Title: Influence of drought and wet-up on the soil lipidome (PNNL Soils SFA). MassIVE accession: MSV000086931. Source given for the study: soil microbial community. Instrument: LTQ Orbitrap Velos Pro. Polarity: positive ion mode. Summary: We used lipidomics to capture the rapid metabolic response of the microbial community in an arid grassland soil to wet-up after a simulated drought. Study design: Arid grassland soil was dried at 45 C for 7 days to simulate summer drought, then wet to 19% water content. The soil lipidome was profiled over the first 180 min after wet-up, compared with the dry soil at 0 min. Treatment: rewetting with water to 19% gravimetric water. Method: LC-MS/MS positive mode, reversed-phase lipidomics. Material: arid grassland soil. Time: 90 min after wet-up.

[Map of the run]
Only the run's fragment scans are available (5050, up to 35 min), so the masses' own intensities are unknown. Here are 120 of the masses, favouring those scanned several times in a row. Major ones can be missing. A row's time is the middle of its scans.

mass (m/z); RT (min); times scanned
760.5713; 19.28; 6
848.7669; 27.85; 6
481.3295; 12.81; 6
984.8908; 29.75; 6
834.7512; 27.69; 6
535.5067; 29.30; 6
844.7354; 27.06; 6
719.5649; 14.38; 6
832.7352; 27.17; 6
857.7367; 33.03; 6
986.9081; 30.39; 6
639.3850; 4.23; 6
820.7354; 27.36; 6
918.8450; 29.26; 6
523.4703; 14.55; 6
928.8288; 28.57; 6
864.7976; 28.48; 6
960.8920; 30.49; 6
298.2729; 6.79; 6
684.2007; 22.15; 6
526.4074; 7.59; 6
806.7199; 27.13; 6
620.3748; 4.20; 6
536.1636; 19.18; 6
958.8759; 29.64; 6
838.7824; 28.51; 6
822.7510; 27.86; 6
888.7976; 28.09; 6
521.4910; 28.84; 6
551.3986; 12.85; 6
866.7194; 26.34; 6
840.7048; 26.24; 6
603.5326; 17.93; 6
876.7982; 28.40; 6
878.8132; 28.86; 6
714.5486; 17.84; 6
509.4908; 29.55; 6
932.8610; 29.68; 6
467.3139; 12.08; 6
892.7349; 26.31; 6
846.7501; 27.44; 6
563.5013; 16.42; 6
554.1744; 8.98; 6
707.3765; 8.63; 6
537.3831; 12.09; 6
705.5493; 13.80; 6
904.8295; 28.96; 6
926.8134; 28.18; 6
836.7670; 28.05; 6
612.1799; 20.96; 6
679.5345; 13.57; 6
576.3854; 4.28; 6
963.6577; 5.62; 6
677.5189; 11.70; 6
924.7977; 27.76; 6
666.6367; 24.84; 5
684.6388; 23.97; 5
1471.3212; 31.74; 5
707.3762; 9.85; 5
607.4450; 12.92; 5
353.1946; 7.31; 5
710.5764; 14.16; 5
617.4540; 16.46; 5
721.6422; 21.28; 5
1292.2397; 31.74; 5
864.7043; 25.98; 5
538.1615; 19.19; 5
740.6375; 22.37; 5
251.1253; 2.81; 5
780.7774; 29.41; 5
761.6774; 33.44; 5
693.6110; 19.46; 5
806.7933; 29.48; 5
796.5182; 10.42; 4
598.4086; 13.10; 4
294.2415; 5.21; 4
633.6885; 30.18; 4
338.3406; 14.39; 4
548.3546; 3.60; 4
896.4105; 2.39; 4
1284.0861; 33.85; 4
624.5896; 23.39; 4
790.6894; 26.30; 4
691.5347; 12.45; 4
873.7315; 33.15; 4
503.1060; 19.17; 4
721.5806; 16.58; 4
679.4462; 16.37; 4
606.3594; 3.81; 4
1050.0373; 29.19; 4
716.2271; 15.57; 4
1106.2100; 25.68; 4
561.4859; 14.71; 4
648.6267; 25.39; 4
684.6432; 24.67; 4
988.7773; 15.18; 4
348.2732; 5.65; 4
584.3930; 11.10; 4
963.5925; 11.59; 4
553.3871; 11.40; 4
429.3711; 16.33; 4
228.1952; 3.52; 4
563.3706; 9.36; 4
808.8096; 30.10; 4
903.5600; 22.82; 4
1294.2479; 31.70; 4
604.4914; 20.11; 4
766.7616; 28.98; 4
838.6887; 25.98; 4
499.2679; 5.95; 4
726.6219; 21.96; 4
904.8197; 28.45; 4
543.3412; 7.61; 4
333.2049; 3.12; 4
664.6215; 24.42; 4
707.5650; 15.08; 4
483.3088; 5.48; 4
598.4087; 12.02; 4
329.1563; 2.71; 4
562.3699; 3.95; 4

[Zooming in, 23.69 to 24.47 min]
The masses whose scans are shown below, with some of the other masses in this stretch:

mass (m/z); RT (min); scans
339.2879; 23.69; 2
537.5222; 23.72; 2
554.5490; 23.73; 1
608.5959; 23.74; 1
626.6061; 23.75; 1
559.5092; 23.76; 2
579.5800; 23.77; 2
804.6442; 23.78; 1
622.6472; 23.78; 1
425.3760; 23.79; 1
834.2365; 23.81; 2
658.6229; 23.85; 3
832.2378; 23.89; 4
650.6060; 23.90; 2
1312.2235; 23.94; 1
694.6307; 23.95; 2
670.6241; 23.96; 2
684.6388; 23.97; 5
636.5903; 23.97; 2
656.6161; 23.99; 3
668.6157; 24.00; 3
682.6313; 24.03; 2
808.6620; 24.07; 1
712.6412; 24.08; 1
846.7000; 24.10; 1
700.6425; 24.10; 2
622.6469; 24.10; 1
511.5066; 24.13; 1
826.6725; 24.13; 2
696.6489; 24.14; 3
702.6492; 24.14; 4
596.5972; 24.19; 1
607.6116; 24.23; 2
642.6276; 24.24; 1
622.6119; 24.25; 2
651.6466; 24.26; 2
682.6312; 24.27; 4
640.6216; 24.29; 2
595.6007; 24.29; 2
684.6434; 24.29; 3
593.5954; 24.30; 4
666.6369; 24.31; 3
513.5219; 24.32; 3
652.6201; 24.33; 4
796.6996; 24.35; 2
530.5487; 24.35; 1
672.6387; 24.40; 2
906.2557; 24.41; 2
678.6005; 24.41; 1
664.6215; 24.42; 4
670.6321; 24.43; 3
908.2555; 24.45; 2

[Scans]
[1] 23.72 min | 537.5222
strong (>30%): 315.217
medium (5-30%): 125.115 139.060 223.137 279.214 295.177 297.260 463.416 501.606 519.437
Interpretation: Best ion formula, uncertain: C35H69O3+. A better scan would help confirm this. Much of the strong signal is not assigned to this ion.

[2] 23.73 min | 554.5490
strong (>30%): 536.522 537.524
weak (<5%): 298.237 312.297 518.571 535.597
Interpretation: Best ion formula, uncertain: C35H72NO3+. (p = 0.81).
Fragment ions: 537.524 C35H69O3+ (loss of NH3)

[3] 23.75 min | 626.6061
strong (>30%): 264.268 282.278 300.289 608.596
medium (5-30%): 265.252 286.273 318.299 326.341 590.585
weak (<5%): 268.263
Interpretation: A weak lead: Cer 39:0;O3, C39H79NO4, [M+H]+. (p = 0.61).
Fragment ions: 264.268 C18H34N+ | 265.252 C18H33O+ | 268.263 C17H34NO+ | 282.278 C18H36NO+ | 286.273 C17H36NO2+ | 300.289 C18H38NO2+ | 318.299 C18H40NO3+ | 326.341 C21H44NO+ | 590.585 C39H76NO2+ (loss of 2 H2O) | 608.596 C39H78NO3+ (loss of H2O)

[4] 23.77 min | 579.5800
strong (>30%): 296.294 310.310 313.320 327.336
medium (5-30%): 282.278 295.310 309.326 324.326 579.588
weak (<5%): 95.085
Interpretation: Likely N-[2-(heptadecanoylamino)ethyl]octadecanamide, CCCCCCCCCCCCCCCCCC(=O)NCCNC(=O)CCCCCCCCCCCCCCCC or a close isomer (C37H74N2O2, [M+H]+). (p = 0.74). Likely class: Fatty Acyls.
Fragment ions: 282.278 C18H36NO+ | 295.310 C19H39N2+ | 296.294 C19H38NO+ | 309.326 C20H41N2+ | 310.310 C20H40NO+ | 313.320 C19H41N2O+ | 324.326 C21H42NO+ | 327.336 C20H43N2O+

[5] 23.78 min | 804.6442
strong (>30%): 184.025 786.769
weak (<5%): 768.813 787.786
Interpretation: Best ion formula, uncertain: C45H91NO8P+. A better scan would help confirm this.

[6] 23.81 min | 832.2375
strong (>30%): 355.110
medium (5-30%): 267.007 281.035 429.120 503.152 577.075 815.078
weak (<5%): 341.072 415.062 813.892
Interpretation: Likely siloxane background ion. A better scan would help confirm this. (p = 0.93)

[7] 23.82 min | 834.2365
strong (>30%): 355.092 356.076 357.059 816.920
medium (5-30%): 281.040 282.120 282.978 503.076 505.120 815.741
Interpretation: Likely siloxane background ion. A better scan would help confirm this. (p = 0.93)

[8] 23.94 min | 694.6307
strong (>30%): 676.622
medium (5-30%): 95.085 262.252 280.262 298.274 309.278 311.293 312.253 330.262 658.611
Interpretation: C43H84NO5+; most likely C43H83NO5 as [M+H]+. No structure assigned. (p = 0.93).
Fragment ions: 95.085 C7H11+ | 262.252 C18H32N+ | 280.262 C18H34NO+ | 298.274 C18H36NO2+ | 309.278 C20H37O2+ | 311.293 C20H39O2+ | 312.253 C18H34NO3+ | 330.262 C18H36NO4+ | 658.611 C43H80NO3+ (loss of 2 H2O) | 676.622 C43H82NO4+ (loss of H2O)

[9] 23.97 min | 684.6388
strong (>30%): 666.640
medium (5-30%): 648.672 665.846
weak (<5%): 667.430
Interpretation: Best ion formula, uncertain: C42H84NO5+. The selected precursor is its M+2 isotope peak.

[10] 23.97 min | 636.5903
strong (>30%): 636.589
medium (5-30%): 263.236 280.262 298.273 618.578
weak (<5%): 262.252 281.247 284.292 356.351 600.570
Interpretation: Probably Cer 40:2;O3, C40H77NO4, as [M+H]+. (p = 0.81).
Fragment ions: 262.252 C18H32N+ | 263.236 C18H31O+ | 280.262 C18H34NO+ | 281.247 C18H33O2+ | 298.273 C18H36NO2+ | 356.351 C22H46NO2+ | 600.570 C40H74NO2+ (loss of 2 H2O) | 618.578 C40H76NO3+ (loss of H2O) | 636.589 C40H78NO4+ precursor

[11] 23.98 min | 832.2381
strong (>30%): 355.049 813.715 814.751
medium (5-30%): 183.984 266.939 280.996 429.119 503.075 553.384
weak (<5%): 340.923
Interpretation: Likely siloxane background ion. A better scan would help confirm this. (p = 0.93)

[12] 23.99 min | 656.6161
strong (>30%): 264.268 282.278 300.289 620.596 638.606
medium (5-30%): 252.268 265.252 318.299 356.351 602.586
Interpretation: A weak lead: Cer 40:0;O4, C40H81NO5, [M+H]+. (p = 0.55).
Fragment ions: 252.268 C17H34N+ | 264.268 C18H34N+ | 265.252 C18H33O+ | 282.278 C18H36NO+ | 300.289 C18H38NO2+ | 318.299 C18H40NO3+ | 356.351 C22H46NO2+ | 602.586 C40H76NO2+ (loss of 3 H2O) | 620.596 C40H78NO3+ (loss of 2 H2O) | 638.606 C40H80NO4+ (loss of H2O)

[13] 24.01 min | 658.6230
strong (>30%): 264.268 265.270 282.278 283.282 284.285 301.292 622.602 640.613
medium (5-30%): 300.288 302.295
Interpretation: Composition C40H82NO5+; not identified further. The selected precursor is its M+2 isotope peak.

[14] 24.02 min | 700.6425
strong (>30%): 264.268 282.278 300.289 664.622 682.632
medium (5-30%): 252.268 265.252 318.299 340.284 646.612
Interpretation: C42H86NO6+; most likely C42H85NO6 as [M+H]+. No structure assigned. (p = 0.99). Likely class: Sphingolipids.
Fragment ions: 252.268 C17H34N+ | 264.268 C18H34N+ | 265.252 C18H33O+ | 282.278 C18H36NO+ | 300.289 C18H38NO2+ | 318.299 C18H40NO3+ | 340.284 C20H38NO3+ | 646.612 C42H80NO3+ (loss of 3 H2O) | 664.622 C42H82NO4+ (loss of 2 H2O) | 682.632 C42H84NO5+ (loss of H2O)

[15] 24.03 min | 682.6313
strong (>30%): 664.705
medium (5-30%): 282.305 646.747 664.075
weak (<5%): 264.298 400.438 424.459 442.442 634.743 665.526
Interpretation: Comes out with scan 14, and together they fit one molecule, C42H85NO6, as [M+H]+ there and [M+H-H2O]+ here. Without that clue: Likely inorganic or metal-containing ion. (p = 0.80)

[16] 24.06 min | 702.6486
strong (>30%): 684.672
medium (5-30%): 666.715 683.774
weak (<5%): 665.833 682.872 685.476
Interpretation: Composition C42H86NO6+; not identified further. The selected precursor is its M+2 isotope peak.

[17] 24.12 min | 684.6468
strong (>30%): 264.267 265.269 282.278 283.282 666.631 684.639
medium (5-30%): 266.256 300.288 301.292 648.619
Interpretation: Unknown.

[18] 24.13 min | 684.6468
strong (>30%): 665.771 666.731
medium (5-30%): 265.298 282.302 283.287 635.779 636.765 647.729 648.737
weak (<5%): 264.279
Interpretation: Best ion formula, uncertain: C42H86NO5+. Much of the strong signal is not assigned to this ion.

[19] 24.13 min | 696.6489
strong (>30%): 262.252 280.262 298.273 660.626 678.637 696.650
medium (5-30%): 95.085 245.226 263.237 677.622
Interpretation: C43H86NO5+; most likely C43H85NO5 as [M+H]+. No structure assigned. (p = 0.98).
Fragment ions: 95.085 C7H11+ | 245.226 C18H29+ | 262.252 C18H32N+ | 263.237 C18H31O+ | 280.262 C18H34NO+ | 298.273 C18H36NO2+ | 660.626 C43H82NO3+ (loss of 2 H2O) | 678.637 C43H84NO4+ (loss of H2O) | 696.650 C43H86NO5+ precursor

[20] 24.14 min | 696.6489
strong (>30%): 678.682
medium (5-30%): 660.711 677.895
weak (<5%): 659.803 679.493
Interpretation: Composition C43H86NO5+; not identified further. A better scan would help confirm this. Much of the strong signal is not assigned to this ion.

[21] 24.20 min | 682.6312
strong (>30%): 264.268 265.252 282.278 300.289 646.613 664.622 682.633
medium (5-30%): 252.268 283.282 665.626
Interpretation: Composition C42H84NO5+; not identified further. (p = 1.00). Likely class: Sphingolipids.
Fragment ions: 252.268 C17H34N+ | 264.268 C18H34N+ | 265.252 C18H33O+ | 282.278 C18H36NO+ | 300.289 C18H38NO2+ | 646.613 C42H80NO3+ (loss of 2 H2O) | 664.622 C42H82NO4+ (loss of H2O) | 682.633 C42H84NO5+ precursor

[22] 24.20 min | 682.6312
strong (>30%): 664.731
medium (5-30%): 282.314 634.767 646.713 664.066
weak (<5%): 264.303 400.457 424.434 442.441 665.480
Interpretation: Best ion formula, uncertain: C42H84NO5+. Much of the strong signal is not assigned to this ion.

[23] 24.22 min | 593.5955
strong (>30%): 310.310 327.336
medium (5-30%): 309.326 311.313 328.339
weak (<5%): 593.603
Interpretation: Likely CCCCCCCCCCCCCCCCCC(=O)NCCNC(=O)CCCCCCCCCCCCCCCCC or a close isomer (C38H76N2O2, [M+H]+). (p = 0.75). Likely class: Fatty Acyls.
Fragment ions: 309.326 C20H41N2+ | 310.310 C20H40NO+ | 327.336 C20H43N2O+ | 593.603 C38H77N2O2+ precursor

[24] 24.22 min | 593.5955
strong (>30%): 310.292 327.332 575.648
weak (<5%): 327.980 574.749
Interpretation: Best ion formula, uncertain: C38H77N2O2+. Much of the strong signal is not assigned to this ion.

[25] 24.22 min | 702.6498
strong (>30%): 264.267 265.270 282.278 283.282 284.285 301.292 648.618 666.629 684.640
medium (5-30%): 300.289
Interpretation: Neutral losses: H2O to 684.640, 2 H2O to 666.629, 3 H2O to 648.618.

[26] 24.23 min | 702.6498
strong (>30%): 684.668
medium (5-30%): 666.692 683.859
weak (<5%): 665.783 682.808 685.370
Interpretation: Best ion formula, uncertain: C42H86NO6+. The selected precursor is its M+2 isotope peak.

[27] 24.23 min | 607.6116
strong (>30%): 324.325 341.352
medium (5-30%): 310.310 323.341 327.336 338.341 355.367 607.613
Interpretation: C39H79N2O2+; most likely C39H78N2O2 as [M+H]+. No structure assigned. (p = 0.98). Likely class: Fatty Acyls.
Fragment ions: 310.310 C20H40NO+ | 323.341 C21H43N2+ | 324.325 C21H42NO+ | 327.336 C20H43N2O+ | 338.341 C22H44NO+ | 341.352 C21H45N2O+ | 355.367 C22H47N2O+ | 607.613 C39H79N2O2+ precursor
Ranked candidates for C39H78N2O2 [M+H]+: N-[3-(octadecanoylamino)propyl]octadecanamide, CCCCCCCCCCCCCCCCCC(=O)NCCCNC(=O)CCCCCCCCCCCCCCCCC (13%) | none of these (87%)

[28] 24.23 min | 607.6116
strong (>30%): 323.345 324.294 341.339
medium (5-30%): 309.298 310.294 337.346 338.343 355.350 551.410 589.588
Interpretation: Composition C39H79N2O2+; not identified further. A better scan would help confirm this.

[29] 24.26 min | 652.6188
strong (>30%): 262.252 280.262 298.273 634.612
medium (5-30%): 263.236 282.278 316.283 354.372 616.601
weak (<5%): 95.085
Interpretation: Composition C41H82NO4+; not identified further. (p = 1.00). Likely class: Sphingolipids.
Fragment ions: 95.085 C7H11+ | 262.252 C18H32N+ | 263.236 C18H31O+ | 280.262 C18H34NO+ | 282.278 C18H36NO+ | 298.273 C18H36NO2+ | 316.283 C18H38NO3+ | 354.372 C23H48NO+ | 616.601 C41H78NO2+ (loss of 2 H2O) | 634.612 C41H80NO3+ (loss of H2O)

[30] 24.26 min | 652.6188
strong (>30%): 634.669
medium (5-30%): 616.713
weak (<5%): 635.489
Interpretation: Best ion formula, uncertain: C41H82NO4+. A better scan would help confirm this. Much of the strong signal is not assigned to this ion.

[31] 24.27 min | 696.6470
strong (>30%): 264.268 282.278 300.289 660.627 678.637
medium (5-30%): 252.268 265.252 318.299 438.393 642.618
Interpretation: C43H86NO5+; most likely C43H85NO5 as [M+H]+. No structure assigned. (p = 0.99). Likely class: Sphingolipids.
Fragment ions: 252.268 C17H34N+ | 264.268 C18H34N+ | 265.252 C18H33O+ | 282.278 C18H36NO+ | 300.289 C18H38NO2+ | 318.299 C18H40NO3+ | 438.393 C27H52NO3+ | 642.618 C43H80NO2+ (loss of 3 H2O) | 660.627 C43H82NO3+ (loss of 2 H2O) | 678.637 C43H84NO4+ (loss of H2O)

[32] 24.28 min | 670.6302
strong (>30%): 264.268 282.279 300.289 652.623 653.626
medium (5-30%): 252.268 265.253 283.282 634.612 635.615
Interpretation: C41H84NO5+; most likely C41H83NO5 as [M+H]+. No structure assigned. (p = 0.97).
Fragment ions: 252.268 C17H34N+ | 264.268 C18H34N+ | 282.279 C18H36NO+ | 300.289 C18H38NO2+ | 634.612 C41H80NO3+ (loss of 2 H2O) | 652.623 C41H82NO4+ (loss of H2O)

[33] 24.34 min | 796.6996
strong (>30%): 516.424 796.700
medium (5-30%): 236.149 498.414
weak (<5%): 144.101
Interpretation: Fragments are those of a DGTS or DGTA betaine lipid. Mass fits DGTS 38:0, C48H93NO7, as [M+H]+.
Fragment ions: 236.149 C10H22NO5+ | 498.414 C29H56NO5+ | 516.424 C29H58NO6+ | 796.700 C48H94NO7+ precursor

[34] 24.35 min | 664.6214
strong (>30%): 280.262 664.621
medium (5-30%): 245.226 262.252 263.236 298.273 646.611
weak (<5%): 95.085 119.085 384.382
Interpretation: Composition C42H82NO4+; not identified further. (p = 1.00). Likely class: Fatty Acyls.
Fragment ions: 95.085 C7H11+ | 119.085 C9H11+ | 245.226 C18H29+ | 262.252 C18H32N+ | 263.236 C18H31O+ | 280.262 C18H34NO+ | 298.273 C18H36NO2+ | 384.382 C24H50NO2+ | 646.611 C42H80NO3+ (loss of H2O) | 664.621 C42H82NO4+ precursor

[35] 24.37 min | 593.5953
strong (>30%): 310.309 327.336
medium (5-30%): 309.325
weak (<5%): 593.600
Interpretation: Likely CCCCCCCCCCCCCCCCCC(=O)NCCNC(=O)CCCCCCCCCCCCCCCCC or a close isomer (C38H76N2O2, [M+H]+). (p = 0.75). Likely class: Fatty Acyls.
Fragment ions: 309.325 C20H41N2+ | 310.309 C20H40NO+ | 327.336 C20H43N2O+ | 593.600 C38H77N2O2+ precursor

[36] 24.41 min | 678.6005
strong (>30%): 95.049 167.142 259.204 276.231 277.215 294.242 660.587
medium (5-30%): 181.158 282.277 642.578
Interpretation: C42H80NO5+; most likely C42H79NO5 as [M+H]+. No structure assigned. (p = 0.77).
Fragment ions: 95.049 C6H7O+ | 167.142 C11H19O+ | 181.158 C12H21O+ | 259.204 C18H27O+ | 276.231 C18H30NO+ | 277.215 C18H29O2+ | 282.277 C18H36NO+ | 294.242 C18H32NO2+ | 642.578 C42H76NO3+ (loss of 2 H2O)

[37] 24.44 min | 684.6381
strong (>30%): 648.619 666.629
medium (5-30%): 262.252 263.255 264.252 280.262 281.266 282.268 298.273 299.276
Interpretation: Best ion formula, uncertain: C42H84NO5+. The selected precursor is its M+2 isotope peak.

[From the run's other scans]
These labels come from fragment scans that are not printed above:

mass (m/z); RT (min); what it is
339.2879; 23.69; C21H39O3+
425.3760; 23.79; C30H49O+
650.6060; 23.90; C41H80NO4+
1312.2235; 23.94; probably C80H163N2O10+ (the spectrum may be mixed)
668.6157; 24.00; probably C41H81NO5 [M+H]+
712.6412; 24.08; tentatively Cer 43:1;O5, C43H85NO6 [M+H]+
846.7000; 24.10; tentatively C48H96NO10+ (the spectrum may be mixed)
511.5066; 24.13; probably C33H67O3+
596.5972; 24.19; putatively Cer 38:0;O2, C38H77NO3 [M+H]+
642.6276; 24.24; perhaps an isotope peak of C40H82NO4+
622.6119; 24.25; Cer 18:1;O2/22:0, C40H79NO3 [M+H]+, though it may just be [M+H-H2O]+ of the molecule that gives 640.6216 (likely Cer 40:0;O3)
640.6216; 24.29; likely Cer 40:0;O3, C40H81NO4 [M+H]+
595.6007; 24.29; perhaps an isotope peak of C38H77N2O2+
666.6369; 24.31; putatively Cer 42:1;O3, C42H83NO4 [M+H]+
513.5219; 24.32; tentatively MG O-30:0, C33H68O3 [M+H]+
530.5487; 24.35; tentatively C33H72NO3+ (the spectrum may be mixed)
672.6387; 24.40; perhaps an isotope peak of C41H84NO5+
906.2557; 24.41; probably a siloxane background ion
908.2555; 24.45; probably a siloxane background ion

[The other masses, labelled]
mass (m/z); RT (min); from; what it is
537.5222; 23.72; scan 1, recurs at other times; tentatively C35H69O3+ (the spectrum may be mixed) (perhaps background, or a peak's tail)
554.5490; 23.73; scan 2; tentatively C35H72NO3+
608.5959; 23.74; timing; probably [M+H-H2O]+ of the molecule that gives 626.6061 (tentatively Cer 39:0;O3)
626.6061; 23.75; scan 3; tentatively Cer 39:0;O3, C39H79NO4 [M+H]+
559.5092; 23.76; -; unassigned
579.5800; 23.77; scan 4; likely N-[2-(heptadecanoylamino)ethyl]octadecanamide or an isomer, C37H74N2O2 [M+H]+, usually a lab contaminant
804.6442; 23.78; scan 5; tentatively C45H91NO8P+
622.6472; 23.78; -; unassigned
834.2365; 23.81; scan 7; probably a siloxane background ion
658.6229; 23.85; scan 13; perhaps an isotope peak of C40H82NO5+
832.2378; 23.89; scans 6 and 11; probably a siloxane background ion
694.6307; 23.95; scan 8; probably C43H83NO5 [M+H]+
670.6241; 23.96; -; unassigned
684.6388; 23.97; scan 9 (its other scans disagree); perhaps an isotope peak of C42H84NO5+
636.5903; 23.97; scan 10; likely Cer 40:2;O3, C40H77NO4 [M+H]+
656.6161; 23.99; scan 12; tentatively Cer 40:0;O4, C40H81NO5 [M+H]+
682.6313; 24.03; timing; probably [M+H-H2O]+ of the molecule that gives 700.6425 (C42H85NO6)
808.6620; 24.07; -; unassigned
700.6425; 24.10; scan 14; probably C42H85NO6 [M+H]+
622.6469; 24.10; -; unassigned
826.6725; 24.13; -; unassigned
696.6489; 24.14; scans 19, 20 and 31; probably C43H85NO5 [M+H]+
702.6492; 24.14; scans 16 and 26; perhaps an isotope peak of C42H86NO6+
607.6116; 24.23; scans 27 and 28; probably C39H78N2O2 [M+H]+
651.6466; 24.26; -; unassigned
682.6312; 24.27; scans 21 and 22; C42H84NO5+
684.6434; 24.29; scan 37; perhaps an isotope peak of C42H84NO5+
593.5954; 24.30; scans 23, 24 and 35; likely CCCCCCCCCCCCCCCCCC(=O)NCCNC(=O)CCCCCCCCCCCCCCCCC or an isomer, C38H76N2O2 [M+H]+, usually a lab contaminant
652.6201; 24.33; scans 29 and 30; C41H82NO4+
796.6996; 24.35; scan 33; DGTS 38:0, C48H93NO7 [M+H]+
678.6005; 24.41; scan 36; probably C42H79NO5 [M+H]+
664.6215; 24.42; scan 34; C42H82NO4+
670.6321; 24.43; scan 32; probably C41H83NO5 [M+H]+

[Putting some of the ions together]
- At 23.75 min, 2 masses probably come from one molecule, tentatively Cer 39:0;O3 (C39H79NO4): 626.6061 [M+H]+ and 608.5959 [M+H-H2O]+.
- At 24.10 min, 2 masses probably come from one molecule, C42H85NO6: 700.6425 [M+H]+ and 682.6313 [M+H-H2O]+.